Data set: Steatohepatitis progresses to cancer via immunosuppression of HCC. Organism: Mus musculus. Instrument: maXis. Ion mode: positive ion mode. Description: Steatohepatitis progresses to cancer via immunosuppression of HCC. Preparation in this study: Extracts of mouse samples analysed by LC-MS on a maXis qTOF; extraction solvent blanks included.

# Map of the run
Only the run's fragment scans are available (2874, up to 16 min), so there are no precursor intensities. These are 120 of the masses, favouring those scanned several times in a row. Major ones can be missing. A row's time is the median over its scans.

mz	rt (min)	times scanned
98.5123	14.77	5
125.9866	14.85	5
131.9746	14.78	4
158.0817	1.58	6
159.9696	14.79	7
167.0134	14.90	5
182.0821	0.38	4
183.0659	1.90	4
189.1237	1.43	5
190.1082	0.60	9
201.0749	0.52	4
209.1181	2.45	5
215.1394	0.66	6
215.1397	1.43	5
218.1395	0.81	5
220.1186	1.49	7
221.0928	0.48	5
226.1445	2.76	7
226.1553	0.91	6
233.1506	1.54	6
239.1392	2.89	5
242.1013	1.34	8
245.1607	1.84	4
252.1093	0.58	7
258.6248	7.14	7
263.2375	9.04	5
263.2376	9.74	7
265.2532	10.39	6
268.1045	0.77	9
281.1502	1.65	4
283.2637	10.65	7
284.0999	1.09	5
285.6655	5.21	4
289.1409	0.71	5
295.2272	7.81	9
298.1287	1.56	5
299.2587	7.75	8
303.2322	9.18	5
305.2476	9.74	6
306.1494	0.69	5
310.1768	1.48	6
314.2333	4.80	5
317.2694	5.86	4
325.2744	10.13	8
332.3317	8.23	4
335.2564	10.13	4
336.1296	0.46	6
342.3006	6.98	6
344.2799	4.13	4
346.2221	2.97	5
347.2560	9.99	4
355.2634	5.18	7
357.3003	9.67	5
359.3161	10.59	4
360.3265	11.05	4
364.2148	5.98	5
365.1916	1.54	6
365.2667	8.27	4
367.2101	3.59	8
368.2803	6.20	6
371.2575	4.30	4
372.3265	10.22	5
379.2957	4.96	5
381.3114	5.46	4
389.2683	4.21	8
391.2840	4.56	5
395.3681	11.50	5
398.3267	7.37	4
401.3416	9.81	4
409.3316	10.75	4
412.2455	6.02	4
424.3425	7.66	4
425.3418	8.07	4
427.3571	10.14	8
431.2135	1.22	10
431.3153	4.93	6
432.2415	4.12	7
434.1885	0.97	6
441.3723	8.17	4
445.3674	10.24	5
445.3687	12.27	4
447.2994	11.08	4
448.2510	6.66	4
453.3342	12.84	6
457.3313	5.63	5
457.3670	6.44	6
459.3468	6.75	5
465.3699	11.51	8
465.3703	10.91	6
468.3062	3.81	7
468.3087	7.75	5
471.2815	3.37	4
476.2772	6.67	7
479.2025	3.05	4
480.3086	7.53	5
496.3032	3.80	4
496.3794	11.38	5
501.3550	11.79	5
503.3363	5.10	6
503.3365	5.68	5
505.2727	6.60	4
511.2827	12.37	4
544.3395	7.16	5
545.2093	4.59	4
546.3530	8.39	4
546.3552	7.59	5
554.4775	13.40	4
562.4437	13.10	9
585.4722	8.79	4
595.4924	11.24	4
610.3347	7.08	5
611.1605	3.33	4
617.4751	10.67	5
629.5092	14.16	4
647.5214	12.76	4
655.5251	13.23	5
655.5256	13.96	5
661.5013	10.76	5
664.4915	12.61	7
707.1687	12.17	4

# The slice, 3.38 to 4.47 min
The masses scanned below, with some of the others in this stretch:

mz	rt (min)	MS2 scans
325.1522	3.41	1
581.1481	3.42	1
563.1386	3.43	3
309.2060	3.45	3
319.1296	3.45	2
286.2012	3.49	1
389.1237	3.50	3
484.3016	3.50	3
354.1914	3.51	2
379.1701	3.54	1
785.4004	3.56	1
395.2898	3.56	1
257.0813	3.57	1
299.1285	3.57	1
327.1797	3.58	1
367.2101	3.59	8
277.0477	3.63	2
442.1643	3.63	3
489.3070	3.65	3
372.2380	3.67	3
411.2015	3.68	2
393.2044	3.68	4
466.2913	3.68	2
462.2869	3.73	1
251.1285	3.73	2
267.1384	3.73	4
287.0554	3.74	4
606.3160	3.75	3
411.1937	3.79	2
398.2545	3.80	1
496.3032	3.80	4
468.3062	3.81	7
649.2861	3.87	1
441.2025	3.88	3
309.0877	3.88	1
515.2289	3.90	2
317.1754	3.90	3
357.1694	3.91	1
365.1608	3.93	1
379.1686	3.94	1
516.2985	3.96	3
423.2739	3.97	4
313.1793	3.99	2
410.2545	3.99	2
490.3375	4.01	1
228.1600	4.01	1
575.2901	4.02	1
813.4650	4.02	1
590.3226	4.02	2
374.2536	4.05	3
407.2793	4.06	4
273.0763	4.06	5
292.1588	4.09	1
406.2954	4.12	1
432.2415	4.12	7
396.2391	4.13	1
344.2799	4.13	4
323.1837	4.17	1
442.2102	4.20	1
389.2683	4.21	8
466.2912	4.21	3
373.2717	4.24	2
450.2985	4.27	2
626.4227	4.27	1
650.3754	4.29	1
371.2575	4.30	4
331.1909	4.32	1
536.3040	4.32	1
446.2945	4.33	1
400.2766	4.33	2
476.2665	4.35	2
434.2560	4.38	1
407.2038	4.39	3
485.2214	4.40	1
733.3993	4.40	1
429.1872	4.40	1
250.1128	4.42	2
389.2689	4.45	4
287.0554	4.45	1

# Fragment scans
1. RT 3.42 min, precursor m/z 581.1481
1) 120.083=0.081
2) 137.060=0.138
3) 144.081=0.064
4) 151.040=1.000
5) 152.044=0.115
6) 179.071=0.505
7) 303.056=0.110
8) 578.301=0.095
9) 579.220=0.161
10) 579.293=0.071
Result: Level 4: C21H19F3N10O7 | [M+H]+.
Peak assignments:
120.083 C5H11FNO+
137.060 C8H9O2+

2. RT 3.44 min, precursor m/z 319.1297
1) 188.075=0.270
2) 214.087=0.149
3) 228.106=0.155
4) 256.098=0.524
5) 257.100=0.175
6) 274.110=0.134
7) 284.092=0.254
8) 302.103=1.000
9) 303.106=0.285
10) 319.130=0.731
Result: Ion formula C16H19N2O5+; adduct and structure open.
Peak assignments:
214.087 C13H12NO2+
256.098 C15H14NO3+ (loss of CH5NO2)
284.092 C16H14NO4+ (loss of H2O + NH3)
302.103 C16H16NO5+ (loss of NH3)
319.130 precursor

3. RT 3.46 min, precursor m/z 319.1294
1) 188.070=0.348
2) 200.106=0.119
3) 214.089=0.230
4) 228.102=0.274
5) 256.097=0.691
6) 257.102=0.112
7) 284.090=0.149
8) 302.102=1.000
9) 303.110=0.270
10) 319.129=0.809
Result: Ion formula C16H19N2O5+; adduct and structure open.
Peak assignments:
188.070 C11H10NO2+
200.106 C13H14NO+
228.102 C14H14NO2+ (loss of C2H5NO3)
256.097 C15H14NO3+ (loss of CH5NO2)
284.090 C16H14NO4+ (loss of H2O + NH3)
302.102 C16H16NO5+ (loss of NH3)
303.110 C16H17NO5+•
319.129 precursor

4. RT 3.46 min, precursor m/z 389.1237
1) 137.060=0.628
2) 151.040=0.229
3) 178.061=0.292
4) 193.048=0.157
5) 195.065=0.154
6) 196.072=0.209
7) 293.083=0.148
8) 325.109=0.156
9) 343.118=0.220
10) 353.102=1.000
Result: Ion C20H21O8+, likely [M+H]+ of C20H20O8; structure open.
Ranked candidates for C20H20O8 [M+H]+:
0.07 COc1cc(CC(Oc2ccc(C=CC(=O)O)cc2OC)C(=O)O)ccc1O
0.05 COc1cc(C2OC(O)C3C(c4ccc(O)c(OC)c4)OC(=O)C23)ccc1O
0.04 COc1cc(C2C(C(=O)O)C(c3ccc(O)c(OC)c3)C2C(=O)O)ccc1O
0.84 other
Peak assignments:
137.060 C8H9O2+
151.040 C8H7O3+
195.065 C10H11O4+
293.083 C18H13O4+
325.109 C19H17O5+ (loss of CH2O2 + H2O)
343.118 C19H19O6+ (loss of CH2O2)
353.102 C20H17O6+ (loss of 2 H2O)

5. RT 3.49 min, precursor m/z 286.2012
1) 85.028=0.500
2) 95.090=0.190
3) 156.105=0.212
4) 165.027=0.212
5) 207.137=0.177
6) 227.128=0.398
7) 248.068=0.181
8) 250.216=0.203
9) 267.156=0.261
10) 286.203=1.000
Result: Best ion formula, uncertain: C15H28NO4+.

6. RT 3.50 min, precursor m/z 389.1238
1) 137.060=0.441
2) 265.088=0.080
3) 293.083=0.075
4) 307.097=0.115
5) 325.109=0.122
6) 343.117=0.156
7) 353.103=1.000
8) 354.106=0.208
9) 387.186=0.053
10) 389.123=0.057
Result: Ion C20H21O8+, likely [M+H]+ of C20H20O8; structure open.
Ranked candidates for C20H20O8 [M+H]+:
0.18 COc1cc(C2OC(O)C3C(c4ccc(O)c(OC)c4)OC(=O)C23)ccc1O
0.06 COc1cc(C2C(C(=O)O)C(C(=O)O)C2c2ccc(O)c(OC)c2)ccc1O
0.03 COc1cc(C2Oc3c(OC)cc(C=CC(=O)O)cc3C2C(O)O)ccc1O
0.03 COc1cc(C=C(C(=O)O)C(Cc2ccc(O)c(OC)c2)C(=O)O)ccc1O (in silico)
0.70 other
Peak assignments:
137.060 C8H9O2+
265.088 C17H13O3+
293.083 C18H13O4+
307.097 C19H15O4+
325.109 C19H17O5+ (loss of CH2O2 + H2O)
343.117 C19H19O6+ (loss of CH2O2)
353.103 C20H17O6+ (loss of 2 H2O)
389.123 precursor

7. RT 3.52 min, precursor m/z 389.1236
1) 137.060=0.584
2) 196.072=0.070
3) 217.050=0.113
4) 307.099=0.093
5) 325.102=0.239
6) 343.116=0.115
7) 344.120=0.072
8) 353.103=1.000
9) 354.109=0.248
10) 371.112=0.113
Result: Ion C20H21O8+, likely [M+H]+ of C20H20O8; structure open.
Ranked candidates for C20H20O8 [M+H]+:
0.18 COc1cc(C2OC(O)C3C(c4ccc(O)c(OC)c4)OC(=O)C23)ccc1O
0.06 COc1cc(C2C(C(=O)O)C(C(=O)O)C2c2ccc(O)c(OC)c2)ccc1O
0.03 COc1cc(C2Oc3c(OC)cc(C=CC(=O)O)cc3C2C(O)O)ccc1O
0.03 COc1cc(C=C(C(=O)O)C(Cc2ccc(O)c(OC)c2)C(=O)O)ccc1O (in silico)
0.70 other
Peak assignments:
137.060 C8H9O2+
217.050 C12H9O4+
307.099 C19H15O4+
343.116 C19H19O6+ (loss of CH2O2)
353.103 C20H17O6+ (loss of 2 H2O)
371.112 C20H19O7+ (loss of H2O)

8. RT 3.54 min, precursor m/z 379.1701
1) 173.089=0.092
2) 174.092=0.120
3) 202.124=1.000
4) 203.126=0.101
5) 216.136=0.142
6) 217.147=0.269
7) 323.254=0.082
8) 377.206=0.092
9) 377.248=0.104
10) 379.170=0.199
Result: Best ion formula, uncertain: C19H27N2O4S+.
Peak assignments:
174.092 C11H12NO+
202.124 C13H16NO+
217.147 C14H19NO+•
379.170 precursor

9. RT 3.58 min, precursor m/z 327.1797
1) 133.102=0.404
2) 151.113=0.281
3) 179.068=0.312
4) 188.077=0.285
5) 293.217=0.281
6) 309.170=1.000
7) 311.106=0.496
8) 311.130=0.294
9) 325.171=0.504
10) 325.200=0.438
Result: Best ion formula, uncertain: C17H27O6+. This scan alone may not settle the call. Some main peaks are unassigned, so the spectrum may be mixed.

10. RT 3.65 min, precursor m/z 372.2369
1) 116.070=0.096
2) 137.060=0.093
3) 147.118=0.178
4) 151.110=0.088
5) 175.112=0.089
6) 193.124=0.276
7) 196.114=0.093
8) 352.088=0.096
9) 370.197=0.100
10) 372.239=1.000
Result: Low-mass fragments fit 116.070 C5H10NO2+. Formula: undetermined. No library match.

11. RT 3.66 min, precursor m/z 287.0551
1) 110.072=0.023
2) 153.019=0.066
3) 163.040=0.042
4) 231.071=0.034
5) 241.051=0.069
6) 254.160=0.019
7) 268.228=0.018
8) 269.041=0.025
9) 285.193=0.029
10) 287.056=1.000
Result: Neutral losses: CH2O2 to 241.051. Tentative formulas, best first: C15H11O6+ 0.71. If right, neutral C15H10O6, [M+H]+. Assuming C15H11O6+: fragments: 241.051 C14H9O4+, 163.040 C9H7O3+, 153.019 C7H5O4+. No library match.

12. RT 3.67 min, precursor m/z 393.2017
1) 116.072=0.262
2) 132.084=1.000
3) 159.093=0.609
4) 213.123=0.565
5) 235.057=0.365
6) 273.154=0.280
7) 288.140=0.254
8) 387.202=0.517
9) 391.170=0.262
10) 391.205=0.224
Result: Low-mass fragments fit 116.072 C5H10NO2+. Formula: undetermined. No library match.

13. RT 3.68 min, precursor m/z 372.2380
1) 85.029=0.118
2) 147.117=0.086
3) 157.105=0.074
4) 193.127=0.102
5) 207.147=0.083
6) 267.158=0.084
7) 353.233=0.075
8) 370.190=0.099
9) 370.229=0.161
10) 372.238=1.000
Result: Level 3: CAR 12:2;O2 | C19H33NO6 | [M+H]+. Only the carbons, unsaturation and extra oxygens of the chain are known.
Peak assignments:
85.029 C4H5O2+
147.117 C11H15+
267.158 C15H23O4+
372.238 precursor

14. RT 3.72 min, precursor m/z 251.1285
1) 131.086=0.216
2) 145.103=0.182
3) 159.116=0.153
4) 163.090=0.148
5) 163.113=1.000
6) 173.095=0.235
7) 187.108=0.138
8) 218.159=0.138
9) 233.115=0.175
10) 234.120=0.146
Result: Ion formula C14H19O4+; adduct and structure open.
Peak assignments:
131.086 C10H11+
163.113 C11H15O+ (loss of C3H4O3)
173.095 C12H13O+ (loss of C2H6O3)

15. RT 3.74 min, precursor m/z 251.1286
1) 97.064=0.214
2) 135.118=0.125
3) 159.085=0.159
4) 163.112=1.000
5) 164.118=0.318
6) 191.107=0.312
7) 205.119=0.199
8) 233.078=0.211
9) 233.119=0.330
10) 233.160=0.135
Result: Ion formula C14H19O4+; adduct and structure open.
Peak assignments:
97.064 C6H9O+
135.118 C10H15+
163.112 C11H15O+ (loss of C3H4O3)
191.107 C12H15O2+ (loss of C2H4O2)
233.119 C14H17O3+ (loss of H2O)

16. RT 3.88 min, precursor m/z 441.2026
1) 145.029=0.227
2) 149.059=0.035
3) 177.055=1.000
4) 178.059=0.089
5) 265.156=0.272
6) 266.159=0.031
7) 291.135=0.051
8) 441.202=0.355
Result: Putatively Diferuloyl putrescine (C24H28N2O6, [M+H]+): COc1cc(C=CC(=O)NCCCCNC(=O)C=Cc2ccc(O)c(OC)c2)ccc1O Regioisomers cannot be ruled out by MS2.
Peak assignments:
145.029 C9H5O2+
149.059 C9H9O2+ from *C=Cc1ccc(O)c(OC)c1
177.055 C10H9O3+ feruloyl acylium
265.156 C14H21N2O3+ from *NCCCCNC(=O)C=Cc1ccc(O)c(OC)c1
291.135 C15H19N2O4+ from *C(=O)NCCCCNC(=O)C=Cc1ccc(O)c(OC)c1
441.202 precursor

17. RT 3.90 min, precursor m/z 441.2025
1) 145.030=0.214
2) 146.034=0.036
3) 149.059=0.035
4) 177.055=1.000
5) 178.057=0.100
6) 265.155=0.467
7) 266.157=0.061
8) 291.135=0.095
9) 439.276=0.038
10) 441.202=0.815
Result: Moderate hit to Diferuloyl putrescine, C(=CC(=O)NCCCCNC(=O)C=Cc1ccc(O)c(OC)c1)c1ccc(O)c(OC)c1; C24H28N2O6 as [M+H]+. The formula is firmer than the structure.
Peak assignments:
145.030 C9H5O2+
149.059 C9H9O2+
177.055 C10H9O3+
265.155 C14H21N2O3+
291.135 C15H19N2O4+
441.202 precursor

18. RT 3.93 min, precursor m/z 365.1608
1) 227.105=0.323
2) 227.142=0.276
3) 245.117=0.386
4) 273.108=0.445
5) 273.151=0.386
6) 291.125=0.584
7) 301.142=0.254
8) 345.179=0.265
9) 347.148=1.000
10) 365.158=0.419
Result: Best ion formula, uncertain: C19H25O7+. This scan alone may not settle the call.

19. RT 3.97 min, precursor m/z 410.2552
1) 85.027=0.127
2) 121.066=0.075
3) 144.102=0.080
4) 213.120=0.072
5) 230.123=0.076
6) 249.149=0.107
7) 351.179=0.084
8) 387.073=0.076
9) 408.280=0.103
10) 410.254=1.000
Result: Level 3: CAR 15:4;O2 | C22H35NO6 | [M+H]+. Only the carbons, unsaturation and extra oxygens of the chain are known.
Peak assignments:
144.102 C7H14NO2+
249.149 C15H21O3+
410.254 precursor

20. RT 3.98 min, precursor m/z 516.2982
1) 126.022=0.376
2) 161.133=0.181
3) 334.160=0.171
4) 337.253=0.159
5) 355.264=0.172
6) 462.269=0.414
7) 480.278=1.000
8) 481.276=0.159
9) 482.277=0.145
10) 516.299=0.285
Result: Ion formula C26H46NO7S+; adduct and structure open.
Ranked candidates for C26H45NO7S [M+H]+:
0.10 taurohyocholic acid, CC(CCC(=O)NCCS(=O)(=O)O)C1CCC2C3C(O)C(O)C4CC(O)CCC4(C)C3CCC12C
0.07 CC(CCC(=O)NCCS(=O)(=O)O)C1CCC2C3(O)CCC4CC(O)CCC4(C)C3CC(O)C12C
0.83 other
Peak assignments:
126.022 C2H8NO3S+
161.133 C12H17+
337.253 C24H33O+
355.264 C24H35O2+
462.269 C26H40NO4S+ (loss of 3 H2O)
480.278 C26H42NO5S+ (loss of 2 H2O)
516.299 precursor

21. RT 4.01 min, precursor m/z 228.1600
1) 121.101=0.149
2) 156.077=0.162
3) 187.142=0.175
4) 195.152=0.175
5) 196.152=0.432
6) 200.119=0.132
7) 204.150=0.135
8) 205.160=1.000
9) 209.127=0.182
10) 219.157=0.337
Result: Best ion formula, uncertain: C12H22NO3+. Some main peaks are unassigned, so the spectrum may be mixed.

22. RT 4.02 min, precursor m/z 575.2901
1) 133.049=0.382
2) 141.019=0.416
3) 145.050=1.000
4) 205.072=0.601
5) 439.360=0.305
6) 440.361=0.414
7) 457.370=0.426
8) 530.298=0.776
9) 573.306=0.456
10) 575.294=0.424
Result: Best ion formula, uncertain: C28H47O10S+. This scan alone may not settle the call.

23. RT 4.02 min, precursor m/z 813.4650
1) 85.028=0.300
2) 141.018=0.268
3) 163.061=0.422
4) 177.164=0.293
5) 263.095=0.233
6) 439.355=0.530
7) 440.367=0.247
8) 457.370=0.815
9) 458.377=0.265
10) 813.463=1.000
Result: Best ion formula, uncertain: C42H69O15+.

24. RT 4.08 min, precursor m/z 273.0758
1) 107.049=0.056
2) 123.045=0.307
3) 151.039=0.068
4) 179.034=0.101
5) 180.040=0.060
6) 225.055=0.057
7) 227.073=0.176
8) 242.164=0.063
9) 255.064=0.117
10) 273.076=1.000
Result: Ion formula C15H13O5+; adduct and structure open.
Peak assignments:
107.049 C7H7O+
123.045 C7H7O2+
151.039 C8H7O3+
179.034 C9H7O4+ (loss of C6H6O)
225.055 C14H9O3+ (loss of CH4O2)
255.064 C15H11O4+ (loss of H2O)
273.076 precursor

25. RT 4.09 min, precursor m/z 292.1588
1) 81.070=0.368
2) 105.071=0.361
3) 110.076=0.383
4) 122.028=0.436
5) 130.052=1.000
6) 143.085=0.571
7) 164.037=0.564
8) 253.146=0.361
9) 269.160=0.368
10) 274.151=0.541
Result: Low-mass fragments fit 143.085 C11H11+, 105.071 C8H9+, 81.070 C6H9+. Formula: undetermined. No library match.

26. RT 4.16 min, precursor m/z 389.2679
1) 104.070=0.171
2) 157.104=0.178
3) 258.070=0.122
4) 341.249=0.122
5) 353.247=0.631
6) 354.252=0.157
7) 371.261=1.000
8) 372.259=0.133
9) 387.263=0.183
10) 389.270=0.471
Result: Ion formula C24H37O4+; adduct and structure open.
Ranked candidates for C24H36O4 [M+H]+:
0.12 3,12-Diketocholanic acid, CC(CCC(=O)O)C1CCC2C3CCC4CC(=O)CCC4(C)C3CC(=O)C12C
0.88 other
Peak assignments:
341.249 C23H33O2+ (loss of CH4O2)
353.247 C24H33O2+ (loss of 2 H2O)
371.261 C24H35O3+ (loss of H2O)

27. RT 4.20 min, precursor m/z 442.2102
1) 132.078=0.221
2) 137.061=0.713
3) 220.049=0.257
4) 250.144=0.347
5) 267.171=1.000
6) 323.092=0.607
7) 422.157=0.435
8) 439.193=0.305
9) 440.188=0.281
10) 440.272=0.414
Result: Low-mass fragments fit 137.061 C8H9O2+. Formula: undetermined. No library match.

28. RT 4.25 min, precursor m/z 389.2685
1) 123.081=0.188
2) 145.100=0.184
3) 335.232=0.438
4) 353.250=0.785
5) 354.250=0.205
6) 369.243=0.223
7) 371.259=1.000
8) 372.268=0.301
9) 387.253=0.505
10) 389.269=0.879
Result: Formula only (level 4): ion C24H37O4+; adduct uncertain.
Peak assignments:
123.081 C8H11O+
353.250 C24H33O2+ (loss of 2 H2O)
371.259 C24H35O3+ (loss of H2O)
372.268 C24H36O3+•
389.269 precursor

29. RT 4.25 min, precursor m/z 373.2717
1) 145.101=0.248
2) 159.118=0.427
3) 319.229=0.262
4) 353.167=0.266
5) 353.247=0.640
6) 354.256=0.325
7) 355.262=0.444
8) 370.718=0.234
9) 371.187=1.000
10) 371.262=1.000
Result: Neutral losses: H2O to 355.262. Formula: undetermined. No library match.

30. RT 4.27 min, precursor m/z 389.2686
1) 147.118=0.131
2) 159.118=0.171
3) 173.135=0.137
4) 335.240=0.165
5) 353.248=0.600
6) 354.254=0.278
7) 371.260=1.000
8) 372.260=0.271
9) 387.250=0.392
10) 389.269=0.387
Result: Ion formula C24H37O4+; adduct and structure open.
Ranked candidates:
0.17 3,12-Diketocholanic acid, CC(CCC(=O)O)C1CCC2C3CCC4CC(=O)CCC4(C)C3CC(=O)C12C as [M+H]+
0.09 7alpha-hydroxy-3-oxochol-4-en-24-oate, CC(CCC(=O)O)C1CCC2C3C(O)CC4=CC(=O)CCC4(C)C3CCC12C as [M+H]+
0.07 3-Dehydrocholic acid, CC(CCC(=O)O)C1CCC2C3C(O)CC4CC(=O)CCC4(C)C3CC(O)C12C as [M+H-H2O]+
0.05 3,11-Dioxo-5beta-cholan-24-oic Acid, CC(CCC(=O)O)C1CCC2C3CCC4CC(=O)CCC4(C)C3C(=O)CC12C as [M+H]+
0.04 3,6-Diketocholanic acid, CC(CCC(=O)O)C1CCC2C3CC(=O)C4CC(=O)CCC4(C)C3CCC12C as [M+H]+
0.58 other
Peak assignments:
147.118 C11H15+
159.118 C12H15+
353.248 C24H33O2+ (loss of 2 H2O)
371.260 C24H35O3+ (loss of H2O)
389.269 precursor

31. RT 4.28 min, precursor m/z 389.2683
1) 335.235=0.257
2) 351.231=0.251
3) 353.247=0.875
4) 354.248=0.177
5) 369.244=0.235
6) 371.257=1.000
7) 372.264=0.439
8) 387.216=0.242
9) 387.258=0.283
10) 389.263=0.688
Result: Neutral losses: H2O to 371.257, 2 H2O to 353.247. Formula: undetermined. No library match.

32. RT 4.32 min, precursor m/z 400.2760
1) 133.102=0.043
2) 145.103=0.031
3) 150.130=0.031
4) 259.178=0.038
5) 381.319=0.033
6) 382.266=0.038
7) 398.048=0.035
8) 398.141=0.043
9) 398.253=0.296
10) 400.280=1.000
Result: Neutral losses: H2O to 382.266. Low-mass fragments fit 133.102 C10H13+. Formula: undetermined. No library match.

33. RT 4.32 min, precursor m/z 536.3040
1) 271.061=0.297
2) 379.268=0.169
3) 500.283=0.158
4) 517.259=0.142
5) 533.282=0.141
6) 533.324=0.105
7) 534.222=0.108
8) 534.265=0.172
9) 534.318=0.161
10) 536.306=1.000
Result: Neutral losses: 2 H2O to 500.283. Formula: undetermined. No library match.

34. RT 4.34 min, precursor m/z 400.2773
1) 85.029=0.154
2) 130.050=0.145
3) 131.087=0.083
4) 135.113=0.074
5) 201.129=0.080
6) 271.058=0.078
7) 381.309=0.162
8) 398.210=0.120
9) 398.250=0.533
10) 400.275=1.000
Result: Low-mass fragments fit 135.113 C5H15N2O2+, 130.050 C5H8NO3+, 85.029 C4H5O2+. Formula: undetermined. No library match.

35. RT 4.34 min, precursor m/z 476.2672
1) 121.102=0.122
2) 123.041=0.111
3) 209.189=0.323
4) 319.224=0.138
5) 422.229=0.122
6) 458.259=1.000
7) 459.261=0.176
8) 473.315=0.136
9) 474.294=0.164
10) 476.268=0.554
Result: Neutral losses: H2O to 458.259. Low-mass fragments fit 121.102 C9H13+. Formula: undetermined. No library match.

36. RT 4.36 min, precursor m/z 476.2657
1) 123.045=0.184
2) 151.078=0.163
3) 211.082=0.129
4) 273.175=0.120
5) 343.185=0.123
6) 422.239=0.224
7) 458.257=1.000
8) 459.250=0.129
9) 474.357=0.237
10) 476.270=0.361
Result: Neutral losses: H2O to 458.257. Tentative formulas, best first: C23H42NO7S+ 0.09. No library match.

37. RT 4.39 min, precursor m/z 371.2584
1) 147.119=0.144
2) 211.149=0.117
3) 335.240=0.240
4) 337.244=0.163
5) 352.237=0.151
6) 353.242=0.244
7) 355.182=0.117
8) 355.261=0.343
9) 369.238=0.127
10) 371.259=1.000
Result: Ion formula C24H35O3+; adduct and structure open. This scan alone may not settle the call.

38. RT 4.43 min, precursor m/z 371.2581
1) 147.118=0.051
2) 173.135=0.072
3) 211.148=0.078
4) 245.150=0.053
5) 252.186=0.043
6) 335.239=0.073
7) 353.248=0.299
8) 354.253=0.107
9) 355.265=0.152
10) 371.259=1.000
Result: Ion formula C24H35O3+; adduct and structure open. Class: Steroids and steroid derivatives.
Ranked candidates:
0.13 3-Dehydrocholic acid, CC(CCC(=O)O)C1CCC2C3C(O)CC4CC(=O)CCC4(C)C3CC(O)C12C as [M+H-2H2O]+
0.08 3-Oxo-5beta-chola-7,11-dien-24-oic Acid, CC(CCC(=O)O)C1CCC2C3=CCC4CC(=O)CCC4(C)C3C=CC21C as [M+H]+
0.04 CC(CCC(=O)O)C1CCC2C3CCC4CC(O)CC(=O)C4(C)C3CC(O)C12C as [M+H-2H2O]+
0.75 other
Peak assignments:
147.118 C11H15+
211.148 C16H19+
252.186 C19H24+•
335.239 C24H31O+ (loss of 2 H2O)
353.248 C24H33O2+ (loss of H2O)

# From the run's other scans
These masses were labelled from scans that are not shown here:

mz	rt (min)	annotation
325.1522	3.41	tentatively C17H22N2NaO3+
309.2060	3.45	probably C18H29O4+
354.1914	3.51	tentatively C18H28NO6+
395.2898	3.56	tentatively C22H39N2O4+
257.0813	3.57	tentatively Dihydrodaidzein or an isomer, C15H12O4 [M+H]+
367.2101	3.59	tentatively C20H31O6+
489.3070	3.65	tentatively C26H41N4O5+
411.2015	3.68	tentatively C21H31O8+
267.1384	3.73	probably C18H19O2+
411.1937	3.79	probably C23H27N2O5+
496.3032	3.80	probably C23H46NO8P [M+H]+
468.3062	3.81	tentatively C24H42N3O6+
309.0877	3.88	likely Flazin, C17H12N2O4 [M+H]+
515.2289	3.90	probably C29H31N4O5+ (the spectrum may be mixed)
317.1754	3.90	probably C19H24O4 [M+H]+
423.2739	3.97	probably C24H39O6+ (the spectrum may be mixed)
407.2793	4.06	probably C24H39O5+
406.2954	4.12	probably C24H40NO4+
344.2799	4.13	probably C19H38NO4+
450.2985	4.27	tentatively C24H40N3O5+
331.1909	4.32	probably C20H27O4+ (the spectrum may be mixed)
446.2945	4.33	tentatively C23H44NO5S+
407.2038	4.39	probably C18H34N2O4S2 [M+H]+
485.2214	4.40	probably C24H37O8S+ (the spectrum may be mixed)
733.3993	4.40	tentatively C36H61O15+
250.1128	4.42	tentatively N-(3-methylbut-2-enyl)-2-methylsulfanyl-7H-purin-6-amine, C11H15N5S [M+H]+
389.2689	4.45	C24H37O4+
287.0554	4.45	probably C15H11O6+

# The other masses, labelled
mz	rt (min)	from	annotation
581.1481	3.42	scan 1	probably C21H19F3N10O7 [M+H]+
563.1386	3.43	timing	probably [M+H-H2O]+ of the molecule that gives 581.1481 (C21H19F3N10O7)
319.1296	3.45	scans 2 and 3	C16H19N2O5+
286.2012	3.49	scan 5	tentatively C15H28NO4+
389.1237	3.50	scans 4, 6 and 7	probably C20H20O8 [M+H]+
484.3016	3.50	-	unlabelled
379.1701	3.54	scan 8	tentatively C19H27N2O4S+
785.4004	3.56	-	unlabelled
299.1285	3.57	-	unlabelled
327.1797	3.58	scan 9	tentatively C17H27O6+ (the spectrum may be mixed)
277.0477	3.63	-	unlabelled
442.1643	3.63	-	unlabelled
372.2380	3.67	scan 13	CAR 12:2;O2, C19H33NO6 [M+H]+
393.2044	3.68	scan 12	unlabelled
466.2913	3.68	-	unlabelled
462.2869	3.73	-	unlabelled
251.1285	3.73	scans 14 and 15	C14H19O4+
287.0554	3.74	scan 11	unlabelled
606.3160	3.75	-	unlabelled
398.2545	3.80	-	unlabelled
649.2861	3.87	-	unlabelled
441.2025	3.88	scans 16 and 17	putatively Diferuloyl putrescine, C24H28N2O6 [M+H]+
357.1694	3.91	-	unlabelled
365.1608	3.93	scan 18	tentatively C19H25O7+
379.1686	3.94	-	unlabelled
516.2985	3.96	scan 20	C26H46NO7S+
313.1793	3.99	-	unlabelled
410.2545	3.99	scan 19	CAR 15:4;O2, C22H35NO6 [M+H]+
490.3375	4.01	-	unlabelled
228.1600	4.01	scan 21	tentatively C12H22NO3+ (the spectrum may be mixed)
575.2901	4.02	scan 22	tentatively C28H47O10S+
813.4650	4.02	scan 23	tentatively C42H69O15+
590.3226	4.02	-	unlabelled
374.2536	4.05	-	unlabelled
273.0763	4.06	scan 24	C15H13O5+
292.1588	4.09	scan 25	unlabelled
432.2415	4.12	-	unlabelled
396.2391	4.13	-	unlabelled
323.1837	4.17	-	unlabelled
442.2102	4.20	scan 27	unlabelled
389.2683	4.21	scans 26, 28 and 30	C24H37O4+
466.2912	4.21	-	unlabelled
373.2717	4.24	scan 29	unlabelled
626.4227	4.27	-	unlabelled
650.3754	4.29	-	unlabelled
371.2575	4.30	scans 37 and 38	probably C24H35O3+
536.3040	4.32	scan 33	unlabelled
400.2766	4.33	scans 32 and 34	unlabelled
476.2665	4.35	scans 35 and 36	unlabelled
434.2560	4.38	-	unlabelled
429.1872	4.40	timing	probably [M+Na]+ of the molecule that gives 407.2038 (C18H34N2O4S2)

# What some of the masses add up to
- At 3.42 min, 2 masses probably come from one molecule, C21H19F3N10O7: 581.1481 [M+H]+ and 563.1386 [M+H-H2O]+.
- At 4.39 min, 2 masses probably come from one molecule, C18H34N2O4S2: 407.2038 [M+H]+ and 429.1872 [M+Na]+.